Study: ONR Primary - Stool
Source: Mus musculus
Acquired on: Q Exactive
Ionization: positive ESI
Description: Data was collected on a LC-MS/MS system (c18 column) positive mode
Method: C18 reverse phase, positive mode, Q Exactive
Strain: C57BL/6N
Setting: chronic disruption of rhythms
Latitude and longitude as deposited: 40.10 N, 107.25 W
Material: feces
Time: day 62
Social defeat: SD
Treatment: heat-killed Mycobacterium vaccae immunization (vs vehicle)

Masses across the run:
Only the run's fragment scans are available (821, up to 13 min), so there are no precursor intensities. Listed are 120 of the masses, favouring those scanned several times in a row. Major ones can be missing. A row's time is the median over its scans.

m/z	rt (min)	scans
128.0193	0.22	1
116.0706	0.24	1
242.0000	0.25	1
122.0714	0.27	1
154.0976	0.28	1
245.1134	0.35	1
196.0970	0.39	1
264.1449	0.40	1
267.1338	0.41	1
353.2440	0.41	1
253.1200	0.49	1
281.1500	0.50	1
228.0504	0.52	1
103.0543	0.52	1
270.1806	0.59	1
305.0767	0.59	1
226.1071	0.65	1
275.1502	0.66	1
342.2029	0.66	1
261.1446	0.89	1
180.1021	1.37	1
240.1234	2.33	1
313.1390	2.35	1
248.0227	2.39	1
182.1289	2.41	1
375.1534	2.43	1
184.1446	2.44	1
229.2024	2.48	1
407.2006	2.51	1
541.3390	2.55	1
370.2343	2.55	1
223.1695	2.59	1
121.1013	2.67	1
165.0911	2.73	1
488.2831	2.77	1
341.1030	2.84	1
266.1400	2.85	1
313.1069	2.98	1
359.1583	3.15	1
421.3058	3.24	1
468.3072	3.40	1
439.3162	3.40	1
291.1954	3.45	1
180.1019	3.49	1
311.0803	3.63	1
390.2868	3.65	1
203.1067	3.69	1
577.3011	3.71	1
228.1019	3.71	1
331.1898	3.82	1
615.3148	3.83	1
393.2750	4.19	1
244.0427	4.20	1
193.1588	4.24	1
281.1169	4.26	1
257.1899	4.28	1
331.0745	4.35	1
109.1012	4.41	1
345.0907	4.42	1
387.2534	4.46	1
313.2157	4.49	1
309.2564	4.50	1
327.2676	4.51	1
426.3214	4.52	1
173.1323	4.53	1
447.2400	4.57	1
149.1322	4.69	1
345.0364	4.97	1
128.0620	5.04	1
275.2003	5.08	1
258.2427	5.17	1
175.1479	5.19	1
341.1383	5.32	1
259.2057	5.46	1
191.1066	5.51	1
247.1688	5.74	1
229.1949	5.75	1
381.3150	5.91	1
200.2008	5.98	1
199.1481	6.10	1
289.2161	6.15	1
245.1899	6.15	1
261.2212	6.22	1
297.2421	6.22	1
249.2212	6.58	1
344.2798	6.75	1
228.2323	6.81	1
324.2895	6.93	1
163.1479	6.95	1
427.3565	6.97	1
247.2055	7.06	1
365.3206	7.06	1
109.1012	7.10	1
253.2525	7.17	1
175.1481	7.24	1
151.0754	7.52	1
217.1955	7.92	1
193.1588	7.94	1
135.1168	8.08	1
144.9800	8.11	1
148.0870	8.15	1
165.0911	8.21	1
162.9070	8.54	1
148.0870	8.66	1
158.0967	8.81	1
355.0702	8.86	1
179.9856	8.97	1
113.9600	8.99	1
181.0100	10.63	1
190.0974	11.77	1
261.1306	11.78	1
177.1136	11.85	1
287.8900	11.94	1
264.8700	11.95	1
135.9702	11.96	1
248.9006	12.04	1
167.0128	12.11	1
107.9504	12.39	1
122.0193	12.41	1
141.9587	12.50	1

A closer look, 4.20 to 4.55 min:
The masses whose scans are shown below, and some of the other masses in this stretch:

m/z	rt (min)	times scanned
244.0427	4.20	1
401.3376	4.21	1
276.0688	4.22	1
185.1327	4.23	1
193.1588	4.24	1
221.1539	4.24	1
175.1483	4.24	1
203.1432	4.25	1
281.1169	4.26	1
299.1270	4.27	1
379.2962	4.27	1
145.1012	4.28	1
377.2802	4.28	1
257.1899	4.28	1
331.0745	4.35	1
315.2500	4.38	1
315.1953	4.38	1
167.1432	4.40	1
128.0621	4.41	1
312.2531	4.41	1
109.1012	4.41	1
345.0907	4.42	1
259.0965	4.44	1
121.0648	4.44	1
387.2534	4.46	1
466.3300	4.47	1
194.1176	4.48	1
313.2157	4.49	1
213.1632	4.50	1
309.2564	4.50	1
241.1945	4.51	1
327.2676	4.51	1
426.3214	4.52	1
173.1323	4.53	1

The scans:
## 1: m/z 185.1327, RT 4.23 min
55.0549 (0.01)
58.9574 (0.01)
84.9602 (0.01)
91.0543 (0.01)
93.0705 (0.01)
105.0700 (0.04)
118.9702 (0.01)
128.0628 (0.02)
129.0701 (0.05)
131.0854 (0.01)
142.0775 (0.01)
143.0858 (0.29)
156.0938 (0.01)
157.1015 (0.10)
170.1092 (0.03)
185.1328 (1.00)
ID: Ion formula C14H17+; adduct and structure open.
Peaks:
93.0705: C7H9+ loss of C7H8
105.0700: C8H9+ loss of C6H8
129.0701: C10H9+ loss of C4H8
143.0858: C11H11+ loss of C3H6
157.1015: C12H13+ loss of C2H4
170.1092: C13H14+•
185.1328: C14H17+ precursor

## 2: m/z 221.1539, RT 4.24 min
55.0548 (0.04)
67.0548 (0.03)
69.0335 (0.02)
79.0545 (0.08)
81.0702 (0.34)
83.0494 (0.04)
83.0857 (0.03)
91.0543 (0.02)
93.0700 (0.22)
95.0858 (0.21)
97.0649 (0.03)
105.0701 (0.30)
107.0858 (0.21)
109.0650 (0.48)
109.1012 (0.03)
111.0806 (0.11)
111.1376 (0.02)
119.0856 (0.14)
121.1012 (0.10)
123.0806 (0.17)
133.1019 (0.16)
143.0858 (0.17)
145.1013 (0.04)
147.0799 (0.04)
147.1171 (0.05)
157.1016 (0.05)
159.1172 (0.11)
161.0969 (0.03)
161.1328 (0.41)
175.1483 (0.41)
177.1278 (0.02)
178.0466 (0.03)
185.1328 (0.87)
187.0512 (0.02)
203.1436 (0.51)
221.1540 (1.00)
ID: Ion formula C14H21O2+; adduct and structure open.
Peaks:
55.0548: C4H7+
79.0545: C6H7+
81.0702: C6H9+
83.0494: C5H7O+
93.0700: C7H9+
95.0858: C7H11+
105.0701: C8H9+
107.0858: C8H11+
109.0650: C7H9O+
111.0806: C7H11O+
119.0856: C9H11+
121.1012: C9H13+
123.0806: C8H11O+ loss of C6H10O
133.1019: C10H13+ loss of C4H8O2
143.0858: C11H11+
145.1013: C11H13+ loss of C3H8O2
147.0799: C10H11O+ loss of C4H10O
147.1171: C11H15+ loss of C3H6O2
157.1016: C12H13+
159.1172: C12H15+ loss of C2H6O2
161.1328: C12H17+ loss of C2H4O2
175.1483: C13H19+ loss of CH2O2
185.1328: C14H17+ loss of 2 H2O
203.1436: C14H19O+ loss of H2O
221.1540: C14H21O2+ precursor

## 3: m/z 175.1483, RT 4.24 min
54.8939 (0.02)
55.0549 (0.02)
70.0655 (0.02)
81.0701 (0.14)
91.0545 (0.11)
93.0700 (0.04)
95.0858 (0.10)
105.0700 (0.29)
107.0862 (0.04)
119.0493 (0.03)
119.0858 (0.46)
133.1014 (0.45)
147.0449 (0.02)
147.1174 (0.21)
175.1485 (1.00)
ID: Ion formula C13H19+; adduct and structure open.
Peaks:
55.0549: C4H7+
81.0701: C6H9+ loss of C7H10
91.0545: C7H7+ loss of C6H12
93.0700: C7H9+ loss of C6H10
95.0858: C7H11+ loss of C6H8
105.0700: C8H9+ loss of C5H10
107.0862: C8H11+ loss of C5H8
119.0858: C9H11+ loss of C4H8
133.1014: C10H13+ loss of C3H6
147.1174: C11H15+ loss of C2H4
175.1485: C13H19+ precursor

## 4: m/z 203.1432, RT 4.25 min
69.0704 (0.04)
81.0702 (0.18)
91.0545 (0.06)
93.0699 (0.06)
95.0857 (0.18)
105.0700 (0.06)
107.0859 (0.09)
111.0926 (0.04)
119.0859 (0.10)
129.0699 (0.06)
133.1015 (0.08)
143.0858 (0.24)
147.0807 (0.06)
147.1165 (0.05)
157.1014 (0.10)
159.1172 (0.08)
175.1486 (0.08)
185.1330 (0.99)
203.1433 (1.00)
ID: Ion formula C14H19O+; adduct and structure open.
Peaks:
69.0704: C5H9+
81.0702: C6H9+
91.0545: C7H7+
93.0699: C7H9+
95.0857: C7H11+
105.0700: C8H9+ loss of C6H10O
107.0859: C8H11+ loss of C6H8O
119.0859: C9H11+ loss of C5H8O
129.0699: C10H9+ loss of C4H10O
133.1015: C10H13+ loss of C4H6O
143.0858: C11H11+ loss of C3H8O
147.0807: C10H11O+ loss of C4H8
147.1165: C11H15+ loss of C3H4O
157.1014: C12H13+ loss of C2H6O
159.1172: C12H15+ loss of C2H4O
175.1486: C13H19+ loss of CO
185.1330: C14H17+ loss of H2O
203.1433: C14H19O+ precursor

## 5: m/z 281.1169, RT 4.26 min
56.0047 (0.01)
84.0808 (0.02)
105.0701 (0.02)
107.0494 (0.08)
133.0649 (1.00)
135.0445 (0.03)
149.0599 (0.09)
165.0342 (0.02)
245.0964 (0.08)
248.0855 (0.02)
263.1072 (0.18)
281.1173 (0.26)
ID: Ion formula C18H17O3+; adduct and structure open.
Peaks:
107.0494: C7H7O+
133.0649: C9H9O+
149.0599: C9H9O2+
245.0964: C18H13O+ loss of 2 H2O
263.1072: C18H15O2+ loss of H2O
281.1173: C18H17O3+ precursor

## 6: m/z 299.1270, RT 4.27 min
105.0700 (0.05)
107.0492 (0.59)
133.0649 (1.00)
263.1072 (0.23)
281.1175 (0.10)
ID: Level 2: Enterolactone | C18H18O4 | [M+H]+ | O=C1OCC(Cc2cccc(O)c2)C1Cc1cccc(O)c1.
Peaks:
105.0700: C8H9+
107.0492: C7H7O+ (piece *Cc1cccc(O)c1)
133.0649: C9H9O+
263.1072: C18H15O2+ loss of 2 H2O
281.1175: C18H17O3+ loss of H2O

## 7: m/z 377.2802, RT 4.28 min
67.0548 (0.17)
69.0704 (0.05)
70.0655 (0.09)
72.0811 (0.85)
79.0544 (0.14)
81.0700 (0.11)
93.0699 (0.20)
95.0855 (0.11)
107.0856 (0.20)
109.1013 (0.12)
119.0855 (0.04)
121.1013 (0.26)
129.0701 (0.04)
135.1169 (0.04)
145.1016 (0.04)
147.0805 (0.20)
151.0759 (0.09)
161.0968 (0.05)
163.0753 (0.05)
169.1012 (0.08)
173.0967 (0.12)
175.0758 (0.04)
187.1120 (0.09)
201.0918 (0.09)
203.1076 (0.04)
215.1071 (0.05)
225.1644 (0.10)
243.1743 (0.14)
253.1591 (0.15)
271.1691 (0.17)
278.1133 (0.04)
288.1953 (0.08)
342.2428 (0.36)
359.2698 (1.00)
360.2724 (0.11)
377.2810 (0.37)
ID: Ion C22H37N2O3+, likely [M+H]+ of C22H36N2O3; structure open.
Peaks:
67.0548: C5H7+
69.0704: C5H9+
70.0655: C4H8N+
72.0811: C4H10N+
79.0544: C6H7+
81.0700: C6H9+
93.0699: C7H9+
95.0855: C7H11+
107.0856: C8H11+
109.1013: C8H13+
119.0855: C9H11+
121.1013: C9H13+
129.0701: C10H9+
145.1016: C11H13+
147.0805: C10H11O+
151.0759: C9H11O2+
161.0968: C11H13O+
163.0753: C10H11O2+
169.1012: C13H13+
173.0967: C12H13O+
175.0758: C11H11O2+
187.1120: C13H15O+
201.0918: C13H13O2+
203.1076: C13H15O2+
243.1743: C17H23O+
288.1953: C18H26NO2+ loss of C4H11NO
342.2428: C22H32NO2+ loss of H2O + NH3
359.2698: C22H35N2O2+ loss of H2O
377.2810: C22H37N2O3+ precursor

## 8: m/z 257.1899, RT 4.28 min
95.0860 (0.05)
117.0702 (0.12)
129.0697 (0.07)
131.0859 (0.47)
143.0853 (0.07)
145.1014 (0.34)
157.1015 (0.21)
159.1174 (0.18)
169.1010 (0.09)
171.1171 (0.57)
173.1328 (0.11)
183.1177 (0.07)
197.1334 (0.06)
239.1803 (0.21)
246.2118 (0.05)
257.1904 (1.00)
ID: Ion formula C18H25O+; adduct and structure open.
Peaks:
95.0860: C7H11+
117.0702: C9H9+
129.0697: C10H9+
131.0859: C10H11+
143.0853: C11H11+
145.1014: C11H13+
157.1015: C12H13+
159.1174: C12H15+ loss of C6H10O
169.1010: C13H13+ loss of C5H12O
171.1171: C13H15+ loss of C5H10O
173.1328: C13H17+ loss of C5H8O
183.1177: C14H15+ loss of C4H10O
197.1334: C15H17+ loss of C3H8O
239.1803: C18H23+ loss of H2O
257.1904: C18H25O+ precursor

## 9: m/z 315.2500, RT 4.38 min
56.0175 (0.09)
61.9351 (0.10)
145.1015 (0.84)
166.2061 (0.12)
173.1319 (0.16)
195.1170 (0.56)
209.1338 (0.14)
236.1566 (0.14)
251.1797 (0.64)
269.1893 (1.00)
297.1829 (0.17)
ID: No formula scored well. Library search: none.

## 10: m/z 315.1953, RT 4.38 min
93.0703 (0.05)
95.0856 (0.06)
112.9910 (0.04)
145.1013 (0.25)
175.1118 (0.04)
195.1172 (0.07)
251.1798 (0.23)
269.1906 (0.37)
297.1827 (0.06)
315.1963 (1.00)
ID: Ion formula C20H27O3+; adduct and structure open.
Peaks:
93.0703: C7H9+
95.0856: C7H11+
145.1013: C11H13+
175.1118: C12H15O+
195.1172: C15H15+
251.1798: C19H23+ loss of CH2O2 + H2O
269.1906: C19H25O+ loss of CH2O2
315.1963: C20H27O3+ precursor

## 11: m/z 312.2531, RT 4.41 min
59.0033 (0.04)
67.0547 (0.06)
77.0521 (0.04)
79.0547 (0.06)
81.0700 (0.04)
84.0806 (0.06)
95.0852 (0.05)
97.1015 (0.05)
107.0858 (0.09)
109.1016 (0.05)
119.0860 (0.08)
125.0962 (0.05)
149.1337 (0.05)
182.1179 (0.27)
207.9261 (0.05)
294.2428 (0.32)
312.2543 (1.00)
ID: Best ion formula, uncertain: C18H34NO3+.
Peaks:
67.0547: C5H7+
79.0547: C6H7+
81.0700: C6H9+
84.0806: C5H10N+
95.0852: C7H11+
97.1015: C7H13+
107.0858: C8H11+
109.1016: C8H13+
119.0860: C9H11+
125.0962: C8H13O+
182.1179: C10H16NO2+
294.2428: C18H32NO2+ loss of H2O
312.2543: C18H34NO3+ precursor

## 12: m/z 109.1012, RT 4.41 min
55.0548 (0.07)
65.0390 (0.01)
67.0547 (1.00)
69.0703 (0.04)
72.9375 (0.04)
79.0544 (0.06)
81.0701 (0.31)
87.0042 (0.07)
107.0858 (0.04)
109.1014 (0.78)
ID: Ion formula C8H13+; adduct and structure open.
Peaks:
55.0548: C4H7+ loss of C4H6
67.0547: C5H7+ loss of C3H6
69.0703: C5H9+ loss of C3H4
79.0544: C6H7+ loss of C2H6
81.0701: C6H9+ loss of C2H4
109.1014: C8H13+ precursor

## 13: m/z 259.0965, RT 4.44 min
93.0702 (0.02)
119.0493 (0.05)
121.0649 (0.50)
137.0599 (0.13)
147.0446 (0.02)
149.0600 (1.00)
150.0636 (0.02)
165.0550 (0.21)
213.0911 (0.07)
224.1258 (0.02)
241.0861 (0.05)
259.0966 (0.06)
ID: [M+H]+ of C15H14O4: O-Desmethylangolensin, CC(C(=O)c1ccc(O)cc1O)c1ccc(O)cc1.
Chance of each structure for C15H14O4 [M+H]+:
O-Desmethylangolensin, CC(C(=O)c1ccc(O)cc1O)c1ccc(O)cc1 0.97
none of these 0.03
Peaks:
119.0493: C8H7O+
121.0649: C8H9O+ (piece *C(C)c1ccc(O)cc1)
137.0599: C8H9O2+
149.0600: C9H9O2+ (piece *C(=O)C(C)c1ccc(O)cc1)
165.0550: C9H9O3+ (piece *C(C)C(=O)c1ccc(O)cc1O)
213.0911: C14H13O2+ loss of CH2O2
241.0861: C15H13O3+ loss of H2O
259.0966: C15H15O4+ precursor

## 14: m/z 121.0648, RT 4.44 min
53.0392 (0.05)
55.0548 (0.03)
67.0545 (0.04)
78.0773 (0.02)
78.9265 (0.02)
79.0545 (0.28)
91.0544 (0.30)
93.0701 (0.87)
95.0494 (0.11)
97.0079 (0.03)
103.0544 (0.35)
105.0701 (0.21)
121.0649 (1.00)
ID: Ion formula C8H9O+; adduct and structure open.
Peaks:
53.0392: C4H5+ loss of C4H4O
67.0545: C5H7+ loss of C3H2O
79.0545: C6H7+ loss of C2H2O
91.0544: C7H7+ loss of CH2O
93.0701: C7H9+ loss of CO
95.0494: C6H7O+ loss of C2H2
103.0544: C8H7+ loss of H2O
121.0649: C8H9O+ precursor

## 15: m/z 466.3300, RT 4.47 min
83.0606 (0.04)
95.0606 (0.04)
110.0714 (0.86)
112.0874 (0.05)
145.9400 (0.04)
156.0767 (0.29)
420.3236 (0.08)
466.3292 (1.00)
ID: Ion formula C25H44N3O5+; adduct and structure open.
Peaks:
83.0606: C4H7N2+
95.0606: C5H7N2+
110.0714: C5H8N3+
112.0874: C5H10N3+
156.0767: C6H10N3O2+
420.3236: C24H42N3O3+ loss of CH2O2
466.3292: C25H44N3O5+ precursor

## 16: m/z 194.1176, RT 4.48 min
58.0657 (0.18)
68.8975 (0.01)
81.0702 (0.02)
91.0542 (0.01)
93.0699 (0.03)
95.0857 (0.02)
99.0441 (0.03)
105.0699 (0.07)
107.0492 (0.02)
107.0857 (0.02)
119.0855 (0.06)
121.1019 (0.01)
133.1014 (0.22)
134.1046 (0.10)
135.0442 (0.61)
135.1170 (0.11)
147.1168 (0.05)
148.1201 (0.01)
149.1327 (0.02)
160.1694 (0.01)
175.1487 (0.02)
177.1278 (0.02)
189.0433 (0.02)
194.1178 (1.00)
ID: Ion formula C11H16NO2+; adduct and structure open.
Peaks:
58.0657: C3H8N+
81.0702: C6H9+
93.0699: C7H9+
99.0441: C5H7O2+ loss of C6H9N
105.0699: C8H9+ loss of C3H7NO2
119.0855: C9H11+ loss of C2H5NO2
133.1014: C10H13+ loss of CH3NO2
135.0442: C8H7O2+ loss of C3H9N
135.1170: C10H15+ loss of CHNO2
194.1178: C11H16NO2+ precursor

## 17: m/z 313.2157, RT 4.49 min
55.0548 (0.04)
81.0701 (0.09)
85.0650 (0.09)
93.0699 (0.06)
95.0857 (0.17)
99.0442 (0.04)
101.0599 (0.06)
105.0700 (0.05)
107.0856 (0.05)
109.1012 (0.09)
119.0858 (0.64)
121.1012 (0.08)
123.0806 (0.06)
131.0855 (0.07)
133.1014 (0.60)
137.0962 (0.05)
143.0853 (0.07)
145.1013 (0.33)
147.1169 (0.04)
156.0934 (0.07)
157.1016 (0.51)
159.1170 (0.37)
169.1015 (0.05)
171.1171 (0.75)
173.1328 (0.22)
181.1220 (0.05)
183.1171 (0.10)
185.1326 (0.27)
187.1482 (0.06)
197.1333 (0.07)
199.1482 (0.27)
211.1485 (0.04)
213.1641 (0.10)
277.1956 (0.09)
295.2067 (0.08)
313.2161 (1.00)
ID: Best ion formula, uncertain: C21H29O2+.
Peaks:
55.0548: C4H7+
81.0701: C6H9+
85.0650: C5H9O+
93.0699: C7H9+
95.0857: C7H11+
99.0442: C5H7O2+
101.0599: C5H9O2+
105.0700: C8H9+
107.0856: C8H11+
109.1012: C8H13+
119.0858: C9H11+
121.1012: C9H13+
123.0806: C8H11O+
131.0855: C10H11+
133.1014: C10H13+
137.0962: C9H13O+
143.0853: C11H11+
145.1013: C11H13+
147.1169: C11H15+
157.1016: C12H13+
159.1170: C12H15+
169.1015: C13H13+
171.1171: C13H15+
173.1328: C13H17+
181.1220: C11H17O2+
183.1171: C14H15+
185.1326: C14H17+
187.1482: C14H19+
197.1333: C15H17+
199.1482: C15H19+
211.1485: C16H19+
213.1641: C16H21+
277.1956: C21H25+ loss of 2 H2O
295.2067: C21H27O+ loss of H2O
313.2161: C21H29O2+ precursor

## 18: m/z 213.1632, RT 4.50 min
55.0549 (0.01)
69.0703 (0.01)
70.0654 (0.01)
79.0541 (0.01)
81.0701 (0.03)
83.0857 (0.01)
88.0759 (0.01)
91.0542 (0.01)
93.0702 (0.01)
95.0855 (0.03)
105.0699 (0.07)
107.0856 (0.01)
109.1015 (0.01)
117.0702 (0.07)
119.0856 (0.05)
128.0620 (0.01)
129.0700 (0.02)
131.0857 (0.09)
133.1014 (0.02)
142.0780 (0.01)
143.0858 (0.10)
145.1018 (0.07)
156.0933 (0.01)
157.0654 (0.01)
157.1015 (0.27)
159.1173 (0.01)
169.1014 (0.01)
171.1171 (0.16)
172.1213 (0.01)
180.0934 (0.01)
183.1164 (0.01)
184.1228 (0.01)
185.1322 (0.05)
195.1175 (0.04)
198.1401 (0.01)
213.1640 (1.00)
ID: Ion formula C16H21+; adduct and structure open.
Peaks:
81.0701: C6H9+
83.0857: C6H11+
95.0855: C7H11+
105.0699: C8H9+
117.0702: C9H9+ loss of C7H12
119.0856: C9H11+ loss of C7H10
129.0700: C10H9+ loss of C6H12
131.0857: C10H11+ loss of C6H10
133.1014: C10H13+ loss of C6H8
143.0858: C11H11+ loss of C5H10
145.1018: C11H13+ loss of C5H8
157.1015: C12H13+ loss of C4H8
171.1171: C13H15+ loss of C3H6
185.1322: C14H17+ loss of C2H4
213.1640: C16H21+ precursor

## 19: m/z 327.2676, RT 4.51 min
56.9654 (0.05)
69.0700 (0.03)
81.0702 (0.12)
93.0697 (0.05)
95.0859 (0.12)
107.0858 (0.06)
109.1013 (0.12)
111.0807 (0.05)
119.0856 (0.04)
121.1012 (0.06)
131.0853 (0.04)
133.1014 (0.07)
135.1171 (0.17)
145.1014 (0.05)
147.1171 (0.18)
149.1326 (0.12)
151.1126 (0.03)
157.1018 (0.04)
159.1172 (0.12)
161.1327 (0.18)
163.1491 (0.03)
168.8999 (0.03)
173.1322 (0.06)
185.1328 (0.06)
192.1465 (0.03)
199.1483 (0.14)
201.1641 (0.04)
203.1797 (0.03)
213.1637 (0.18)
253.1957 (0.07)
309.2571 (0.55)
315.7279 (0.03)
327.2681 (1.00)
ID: Ion formula C23H35O+; adduct and structure open. Class: Steroids and steroid derivatives.
Chance of each structure for C23H34O [M+H]+:
C=C1C=CCC23CCC4C(CCC5CC(O)CCC54C)C2CCC13 0.07
C#CC(C)C1CCC2C3CC=C4CC(O)CCC4(C)C3CCC12C 0.06
CC1CC(O)CC2CCC3=C4CCC5CCCCC5C4=CCC3C12 0.03
none of these 0.84
Peaks:
69.0700: C5H9+
81.0702: C6H9+
93.0697: C7H9+
95.0859: C7H11+
107.0858: C8H11+
109.1013: C8H13+
111.0807: C7H11O+
119.0856: C9H11+
121.1012: C9H13+
131.0853: C10H11+
133.1014: C10H13+
135.1171: C10H15+
145.1014: C11H13+
147.1171: C11H15+
149.1326: C11H17+
151.1126: C10H15O+
157.1018: C12H13+
159.1172: C12H15+
161.1327: C12H17+
163.1491: C12H19+
173.1322: C13H17+
185.1328: C14H17+
199.1483: C15H19+
201.1641: C15H21+
203.1797: C15H23+
213.1637: C16H21+
253.1957: C19H25+ loss of C4H10O
309.2571: C23H33+ loss of H2O
327.2681: C23H35O+ precursor

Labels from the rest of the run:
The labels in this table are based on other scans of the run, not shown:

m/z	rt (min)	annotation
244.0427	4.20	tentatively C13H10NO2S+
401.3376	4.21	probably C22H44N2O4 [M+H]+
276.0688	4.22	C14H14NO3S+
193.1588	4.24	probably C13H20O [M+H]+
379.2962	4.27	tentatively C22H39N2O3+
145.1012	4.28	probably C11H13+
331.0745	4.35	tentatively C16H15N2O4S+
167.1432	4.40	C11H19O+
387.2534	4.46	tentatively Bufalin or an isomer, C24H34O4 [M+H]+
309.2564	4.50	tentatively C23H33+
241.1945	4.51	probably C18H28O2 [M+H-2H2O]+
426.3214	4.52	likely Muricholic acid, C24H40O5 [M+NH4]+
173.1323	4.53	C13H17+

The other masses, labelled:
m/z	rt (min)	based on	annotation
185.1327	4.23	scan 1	C14H17+
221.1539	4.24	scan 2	C14H21O2+
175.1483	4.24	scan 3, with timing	probably [M+H-H2O]+ of the molecule that gives 193.1588 (C13H20O)
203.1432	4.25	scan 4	C14H19O+
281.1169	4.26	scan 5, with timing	probably [M+H-H2O]+ of the molecule that gives 299.1270 (putatively Enterolactone)
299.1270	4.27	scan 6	putatively Enterolactone, C18H18O4 [M+H]+
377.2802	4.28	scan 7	probably C22H36N2O3 [M+H]+
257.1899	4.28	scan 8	C18H25O+
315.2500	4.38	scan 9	unknown
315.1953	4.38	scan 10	C20H27O3+
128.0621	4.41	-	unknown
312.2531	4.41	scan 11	tentatively C18H34NO3+
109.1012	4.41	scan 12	C8H13+
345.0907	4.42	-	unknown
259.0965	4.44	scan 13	O-Desmethylangolensin, C15H14O4 [M+H]+
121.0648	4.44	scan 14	C8H9O+
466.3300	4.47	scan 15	C25H44N3O5+
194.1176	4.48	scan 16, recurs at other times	C11H16NO2+ (perhaps background, or a peak's tail)
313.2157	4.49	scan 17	tentatively C21H29O2+
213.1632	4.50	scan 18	C16H21+
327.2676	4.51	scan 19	C23H35O+

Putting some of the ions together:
- At 4.24 min, 2 masses probably come from one molecule, C13H20O: 193.1588 [M+H]+ and 175.1483 [M+H-H2O]+.
- At 4.27 min, 2 masses probably come from one molecule, putatively Enterolactone (C18H18O4): 299.1270 [M+H]+ and 281.1169 [M+H-H2O]+.